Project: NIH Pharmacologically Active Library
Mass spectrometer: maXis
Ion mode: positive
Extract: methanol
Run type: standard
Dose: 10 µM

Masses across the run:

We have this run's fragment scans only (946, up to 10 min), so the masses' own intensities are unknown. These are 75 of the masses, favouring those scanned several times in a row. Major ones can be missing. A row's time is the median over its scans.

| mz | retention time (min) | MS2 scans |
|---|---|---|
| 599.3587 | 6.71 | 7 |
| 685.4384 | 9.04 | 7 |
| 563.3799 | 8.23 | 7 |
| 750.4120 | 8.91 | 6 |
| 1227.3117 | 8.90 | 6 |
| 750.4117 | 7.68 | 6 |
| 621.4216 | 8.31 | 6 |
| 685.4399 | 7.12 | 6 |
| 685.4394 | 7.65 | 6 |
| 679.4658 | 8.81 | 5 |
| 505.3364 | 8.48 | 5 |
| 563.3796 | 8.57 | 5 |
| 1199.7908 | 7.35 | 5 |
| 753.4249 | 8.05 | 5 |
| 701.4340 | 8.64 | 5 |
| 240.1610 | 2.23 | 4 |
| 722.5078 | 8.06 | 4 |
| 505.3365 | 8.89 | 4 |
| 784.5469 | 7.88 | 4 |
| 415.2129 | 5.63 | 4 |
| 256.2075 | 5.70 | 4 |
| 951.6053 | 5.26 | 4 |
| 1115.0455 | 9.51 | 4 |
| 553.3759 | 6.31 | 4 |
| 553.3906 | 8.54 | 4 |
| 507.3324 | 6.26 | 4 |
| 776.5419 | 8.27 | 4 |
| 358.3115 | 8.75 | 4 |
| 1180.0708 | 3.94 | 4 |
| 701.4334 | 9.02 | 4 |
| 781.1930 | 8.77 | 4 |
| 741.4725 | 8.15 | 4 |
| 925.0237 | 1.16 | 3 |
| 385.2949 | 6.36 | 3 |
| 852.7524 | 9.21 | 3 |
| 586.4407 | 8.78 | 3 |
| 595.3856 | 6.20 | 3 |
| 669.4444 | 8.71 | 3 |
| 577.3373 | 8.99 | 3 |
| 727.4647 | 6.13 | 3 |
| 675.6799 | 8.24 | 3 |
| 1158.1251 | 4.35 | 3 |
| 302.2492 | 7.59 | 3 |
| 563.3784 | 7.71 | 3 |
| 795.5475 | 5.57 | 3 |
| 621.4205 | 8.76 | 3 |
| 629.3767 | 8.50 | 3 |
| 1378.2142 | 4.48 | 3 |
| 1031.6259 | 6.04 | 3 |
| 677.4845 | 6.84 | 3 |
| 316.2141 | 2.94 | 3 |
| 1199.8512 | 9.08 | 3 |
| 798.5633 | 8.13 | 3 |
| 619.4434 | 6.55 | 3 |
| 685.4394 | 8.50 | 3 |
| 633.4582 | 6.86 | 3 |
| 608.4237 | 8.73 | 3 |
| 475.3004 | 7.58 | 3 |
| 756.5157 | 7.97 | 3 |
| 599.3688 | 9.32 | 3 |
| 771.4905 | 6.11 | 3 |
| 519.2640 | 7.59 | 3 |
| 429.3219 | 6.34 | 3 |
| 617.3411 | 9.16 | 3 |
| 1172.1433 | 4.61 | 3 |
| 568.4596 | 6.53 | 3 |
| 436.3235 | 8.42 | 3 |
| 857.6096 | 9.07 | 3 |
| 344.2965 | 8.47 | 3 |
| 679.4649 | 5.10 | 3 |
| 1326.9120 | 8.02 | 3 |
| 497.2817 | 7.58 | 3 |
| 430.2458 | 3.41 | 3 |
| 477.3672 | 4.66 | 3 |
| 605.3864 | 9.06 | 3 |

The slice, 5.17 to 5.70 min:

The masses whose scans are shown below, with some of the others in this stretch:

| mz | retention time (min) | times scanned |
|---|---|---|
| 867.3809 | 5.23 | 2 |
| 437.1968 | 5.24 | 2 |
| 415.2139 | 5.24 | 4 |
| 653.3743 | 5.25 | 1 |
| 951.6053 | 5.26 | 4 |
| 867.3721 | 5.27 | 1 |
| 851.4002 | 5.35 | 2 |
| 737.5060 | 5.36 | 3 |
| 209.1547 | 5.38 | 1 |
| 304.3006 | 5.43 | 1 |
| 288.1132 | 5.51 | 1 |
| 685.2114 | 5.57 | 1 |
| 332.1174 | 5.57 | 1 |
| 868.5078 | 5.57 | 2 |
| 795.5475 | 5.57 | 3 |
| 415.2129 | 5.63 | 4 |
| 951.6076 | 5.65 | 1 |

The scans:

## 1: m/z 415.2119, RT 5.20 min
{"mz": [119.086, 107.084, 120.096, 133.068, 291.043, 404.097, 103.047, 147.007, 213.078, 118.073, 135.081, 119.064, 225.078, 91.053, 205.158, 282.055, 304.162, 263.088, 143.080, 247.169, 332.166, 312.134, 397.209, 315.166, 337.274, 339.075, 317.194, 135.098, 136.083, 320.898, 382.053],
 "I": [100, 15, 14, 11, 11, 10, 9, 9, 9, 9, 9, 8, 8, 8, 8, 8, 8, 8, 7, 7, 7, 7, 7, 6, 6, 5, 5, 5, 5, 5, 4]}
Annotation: Likely formula C24H30O6 ([M+H]+, ion C24H31O6+).
Peak assignments: 263.088 = C14H15O5+ | 247.169 = C16H23O2+ | 205.158 = C14H21O+ | 135.081 = C9H11O+ | 119.086 = C9H11+ | 107.084 = C8H11+ | 91.053 = C7H7+
Possible structures for C24H30O6 [M+H]+ (probability): 10% Dimethyldibenzylidene sorbitol, Cc1ccc(C2OC3COC(c4ccc(C)c(C)c4)OC3C(C(O)CO)O2)cc1C | 9% CCc1ccc(C2OC3COC(c4ccc(CC)cc4)OC3C(C(O)CO)O2)cc1 | 81% other

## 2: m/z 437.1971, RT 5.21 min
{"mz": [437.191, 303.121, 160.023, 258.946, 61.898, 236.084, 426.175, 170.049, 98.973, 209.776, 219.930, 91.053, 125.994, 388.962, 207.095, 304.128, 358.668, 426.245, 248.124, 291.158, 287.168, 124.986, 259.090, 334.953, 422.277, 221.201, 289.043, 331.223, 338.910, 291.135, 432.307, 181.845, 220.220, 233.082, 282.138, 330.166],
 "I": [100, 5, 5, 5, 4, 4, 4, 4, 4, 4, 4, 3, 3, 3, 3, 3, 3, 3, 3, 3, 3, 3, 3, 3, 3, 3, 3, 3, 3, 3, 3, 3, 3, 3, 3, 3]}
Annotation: Comes out with scan 1, and together they fit one molecule, C24H30O6, as [M+H]+ there and [M+Na]+ here. So this ion is probably C24H30NaO6+.

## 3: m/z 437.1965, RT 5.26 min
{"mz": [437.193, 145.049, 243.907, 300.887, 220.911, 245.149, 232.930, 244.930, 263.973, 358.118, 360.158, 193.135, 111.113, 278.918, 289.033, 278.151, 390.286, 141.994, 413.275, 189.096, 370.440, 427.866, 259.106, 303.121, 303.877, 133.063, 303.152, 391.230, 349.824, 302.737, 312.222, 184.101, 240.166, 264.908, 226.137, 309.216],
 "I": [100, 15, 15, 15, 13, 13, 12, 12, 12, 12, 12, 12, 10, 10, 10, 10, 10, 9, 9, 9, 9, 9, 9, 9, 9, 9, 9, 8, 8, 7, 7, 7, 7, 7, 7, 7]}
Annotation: Appears at about the same time as scan 1, and the two masses fit one molecule, C24H30O6, as [M+H]+ there and [M+Na]+ here. The ion is then C24H30NaO6+.

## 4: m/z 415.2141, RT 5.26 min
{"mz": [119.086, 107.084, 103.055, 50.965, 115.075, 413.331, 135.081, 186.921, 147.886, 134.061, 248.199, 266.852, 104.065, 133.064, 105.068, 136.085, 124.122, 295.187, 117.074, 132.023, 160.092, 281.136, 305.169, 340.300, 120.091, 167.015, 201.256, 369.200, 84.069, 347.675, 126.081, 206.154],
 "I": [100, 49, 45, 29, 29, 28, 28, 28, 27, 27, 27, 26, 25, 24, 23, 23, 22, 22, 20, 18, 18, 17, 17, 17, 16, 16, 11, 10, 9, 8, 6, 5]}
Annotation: Tentative composition C24H31O6+. Much of the strong signal is not assigned to this ion.

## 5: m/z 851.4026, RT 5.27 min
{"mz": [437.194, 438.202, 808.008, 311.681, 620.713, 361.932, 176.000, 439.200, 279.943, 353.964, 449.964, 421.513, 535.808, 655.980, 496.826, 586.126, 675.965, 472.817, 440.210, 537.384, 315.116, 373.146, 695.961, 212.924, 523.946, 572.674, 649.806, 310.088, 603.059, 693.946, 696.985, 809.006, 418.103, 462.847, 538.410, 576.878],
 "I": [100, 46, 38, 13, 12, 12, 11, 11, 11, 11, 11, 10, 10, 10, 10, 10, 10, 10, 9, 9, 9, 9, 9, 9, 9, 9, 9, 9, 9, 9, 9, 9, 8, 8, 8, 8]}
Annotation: Tentative composition C48H60NaO12+. This scan alone may not settle the call.

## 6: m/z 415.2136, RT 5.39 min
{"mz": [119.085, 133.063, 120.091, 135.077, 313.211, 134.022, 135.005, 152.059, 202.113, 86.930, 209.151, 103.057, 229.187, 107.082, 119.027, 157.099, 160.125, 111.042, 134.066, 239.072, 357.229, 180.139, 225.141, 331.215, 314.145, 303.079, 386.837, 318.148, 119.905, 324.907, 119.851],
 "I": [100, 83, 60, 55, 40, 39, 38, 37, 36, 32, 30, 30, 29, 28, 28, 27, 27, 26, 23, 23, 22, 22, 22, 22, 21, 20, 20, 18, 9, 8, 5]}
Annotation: Tentative composition C22H32NaO6+. This scan alone may not settle the call.
Peak assignments: 313.211 = C19H30NaO2+ | 303.079 = C14H16NaO6+ | 135.077 = C7H12NaO+ | 119.085 = C9H11+
Possible structures for C22H32O6 [M+Na]+ (probability): 21% CC(=O)OCC(=CC(=O)O)CCC1C(C=O)=CC(O)C2C(C)(C)CCCC12C | 79% other

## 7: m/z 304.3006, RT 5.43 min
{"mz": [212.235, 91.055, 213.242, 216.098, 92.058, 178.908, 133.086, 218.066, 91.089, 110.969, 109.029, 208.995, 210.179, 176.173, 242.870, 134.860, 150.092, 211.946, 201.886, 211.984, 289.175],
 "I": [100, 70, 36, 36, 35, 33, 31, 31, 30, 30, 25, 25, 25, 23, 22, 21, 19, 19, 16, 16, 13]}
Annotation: Ion formula C21H38N+; adduct and structure open. Much of the strong signal is not assigned to this ion.

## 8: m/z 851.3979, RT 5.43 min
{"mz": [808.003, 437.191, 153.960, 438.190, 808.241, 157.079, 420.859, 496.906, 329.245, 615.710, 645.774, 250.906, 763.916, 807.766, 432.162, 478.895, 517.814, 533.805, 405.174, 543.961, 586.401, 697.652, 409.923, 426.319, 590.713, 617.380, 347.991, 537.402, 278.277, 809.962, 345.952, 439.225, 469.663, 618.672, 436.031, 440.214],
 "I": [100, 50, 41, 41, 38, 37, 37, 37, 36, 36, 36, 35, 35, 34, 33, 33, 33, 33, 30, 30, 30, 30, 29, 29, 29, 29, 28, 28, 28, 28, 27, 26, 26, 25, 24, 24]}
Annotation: Tentative composition C48H60NaO12+. This scan alone may not settle the call. Much of the strong signal is not assigned to this ion.

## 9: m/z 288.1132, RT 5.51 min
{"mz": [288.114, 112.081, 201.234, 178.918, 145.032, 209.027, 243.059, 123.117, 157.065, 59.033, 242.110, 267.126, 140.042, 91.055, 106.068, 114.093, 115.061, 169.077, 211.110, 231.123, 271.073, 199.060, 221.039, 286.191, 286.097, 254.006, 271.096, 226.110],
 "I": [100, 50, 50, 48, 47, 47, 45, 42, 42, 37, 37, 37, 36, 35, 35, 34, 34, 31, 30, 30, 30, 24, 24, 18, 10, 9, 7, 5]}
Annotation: Tentative composition C17H19ClNO+. This scan alone may not settle the call. Much of the strong signal is not assigned to this ion.

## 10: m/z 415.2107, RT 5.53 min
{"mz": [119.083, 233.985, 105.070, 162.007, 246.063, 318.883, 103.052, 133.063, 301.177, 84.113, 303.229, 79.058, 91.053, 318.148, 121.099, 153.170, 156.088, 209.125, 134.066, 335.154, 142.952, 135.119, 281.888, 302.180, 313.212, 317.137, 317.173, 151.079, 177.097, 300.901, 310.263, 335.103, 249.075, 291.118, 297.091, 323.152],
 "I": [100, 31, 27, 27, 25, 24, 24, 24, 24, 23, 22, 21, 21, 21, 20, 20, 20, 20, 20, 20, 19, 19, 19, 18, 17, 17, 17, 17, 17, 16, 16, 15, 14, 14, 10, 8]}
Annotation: Tentative composition C22H32NaO6+. This scan alone may not settle the call.

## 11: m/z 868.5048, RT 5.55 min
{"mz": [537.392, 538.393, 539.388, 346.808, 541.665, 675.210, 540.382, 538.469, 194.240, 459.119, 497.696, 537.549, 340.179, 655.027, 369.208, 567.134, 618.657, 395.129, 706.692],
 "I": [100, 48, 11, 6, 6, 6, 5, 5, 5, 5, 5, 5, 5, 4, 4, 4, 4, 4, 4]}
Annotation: Tentative composition C45H74NO15+.
Peak assignments: 540.382 = C30H54NO7+ | 539.388 = C31H55O7+

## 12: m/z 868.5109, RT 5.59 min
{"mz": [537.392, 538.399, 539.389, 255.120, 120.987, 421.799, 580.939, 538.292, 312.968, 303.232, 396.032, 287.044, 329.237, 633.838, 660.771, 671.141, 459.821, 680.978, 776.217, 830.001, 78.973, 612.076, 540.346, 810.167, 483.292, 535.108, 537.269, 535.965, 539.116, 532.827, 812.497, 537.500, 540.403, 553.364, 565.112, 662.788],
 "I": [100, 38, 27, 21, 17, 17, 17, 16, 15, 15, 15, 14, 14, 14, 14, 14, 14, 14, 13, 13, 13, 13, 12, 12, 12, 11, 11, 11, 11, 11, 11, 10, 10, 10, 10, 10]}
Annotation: Tentative composition C45H74NO15+. This scan alone may not settle the call.
Peak assignments: 540.346 = C29H50NO8+ | 539.389 = C31H55O7+ | 537.500 = C38H65O+ | 483.292 = C26H43O8+ | 303.232 = C20H31O2+ | 255.120 = C13H19O5+

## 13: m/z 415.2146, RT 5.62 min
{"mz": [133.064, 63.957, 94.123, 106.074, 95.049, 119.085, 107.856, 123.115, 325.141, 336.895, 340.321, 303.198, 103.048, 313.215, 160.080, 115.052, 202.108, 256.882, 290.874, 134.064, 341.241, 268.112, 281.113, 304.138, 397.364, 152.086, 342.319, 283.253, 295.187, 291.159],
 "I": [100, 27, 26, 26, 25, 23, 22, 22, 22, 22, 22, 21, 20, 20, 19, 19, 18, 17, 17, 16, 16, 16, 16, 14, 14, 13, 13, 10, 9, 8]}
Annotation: Tentative composition C24H31O6+. This scan alone may not settle the call. Much of the strong signal is not assigned to this ion.

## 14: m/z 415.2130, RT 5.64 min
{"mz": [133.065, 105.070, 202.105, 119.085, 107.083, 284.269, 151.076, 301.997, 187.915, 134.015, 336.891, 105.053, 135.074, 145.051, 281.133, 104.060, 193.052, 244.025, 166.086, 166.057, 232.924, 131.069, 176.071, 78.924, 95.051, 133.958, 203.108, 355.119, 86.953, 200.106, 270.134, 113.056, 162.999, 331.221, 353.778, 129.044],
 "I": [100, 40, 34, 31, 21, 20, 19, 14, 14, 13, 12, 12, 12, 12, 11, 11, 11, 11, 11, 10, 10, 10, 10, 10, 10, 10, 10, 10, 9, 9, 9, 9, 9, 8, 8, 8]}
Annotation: Tentative composition C24H31O6+. This scan alone may not settle the call.
Peak assignments: 281.133 = C22H17+ | 151.076 = C9H11O2+ | 133.065 = C9H9O+ | 131.069 = C6H11O3+ | 119.085 = C9H11+ | 105.070 = C8H9+ | 105.053 = C4H9O3+ | 95.051 = C6H7O+

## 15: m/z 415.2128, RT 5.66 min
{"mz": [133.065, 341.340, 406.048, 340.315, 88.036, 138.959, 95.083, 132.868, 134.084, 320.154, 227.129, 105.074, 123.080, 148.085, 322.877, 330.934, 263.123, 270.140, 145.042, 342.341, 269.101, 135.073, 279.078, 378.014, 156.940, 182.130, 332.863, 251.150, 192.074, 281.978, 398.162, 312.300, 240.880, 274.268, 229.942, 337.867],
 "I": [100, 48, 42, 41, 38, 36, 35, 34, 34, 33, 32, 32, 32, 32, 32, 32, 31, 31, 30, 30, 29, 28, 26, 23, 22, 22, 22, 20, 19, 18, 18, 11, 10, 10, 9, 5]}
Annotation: Tentative composition C24H31O6+. This scan alone may not settle the call. Much of the strong signal is not assigned to this ion.

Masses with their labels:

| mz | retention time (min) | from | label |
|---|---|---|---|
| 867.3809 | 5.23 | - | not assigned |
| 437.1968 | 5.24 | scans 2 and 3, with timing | probably [M+Na]+ of the molecule that gives 415.2139 (C24H30O6) |
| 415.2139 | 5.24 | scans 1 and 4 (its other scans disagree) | probably C24H30O6 [M+H]+ |
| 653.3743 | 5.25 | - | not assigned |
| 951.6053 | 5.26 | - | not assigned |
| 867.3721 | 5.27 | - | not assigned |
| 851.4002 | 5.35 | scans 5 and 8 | tentatively C48H60NaO12+ |
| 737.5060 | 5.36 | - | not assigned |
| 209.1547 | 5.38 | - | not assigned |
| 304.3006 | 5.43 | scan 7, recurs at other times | probably C21H38N+ (the spectrum may be mixed) (perhaps background, or a peak's tail) |
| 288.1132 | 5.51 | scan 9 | tentatively C17H19ClNO+ (the spectrum may be mixed) |
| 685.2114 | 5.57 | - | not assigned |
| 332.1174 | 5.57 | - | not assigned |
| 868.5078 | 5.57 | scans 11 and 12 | tentatively C45H74NO15+ |
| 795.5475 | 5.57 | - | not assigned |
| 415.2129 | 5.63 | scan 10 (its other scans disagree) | tentatively C22H32NaO6+ |
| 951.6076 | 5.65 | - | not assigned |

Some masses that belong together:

- At 5.24 min, 2 masses probably come from one molecule, C24H30O6: 415.2139 [M+H]+ and 437.1968 [M+Na]+.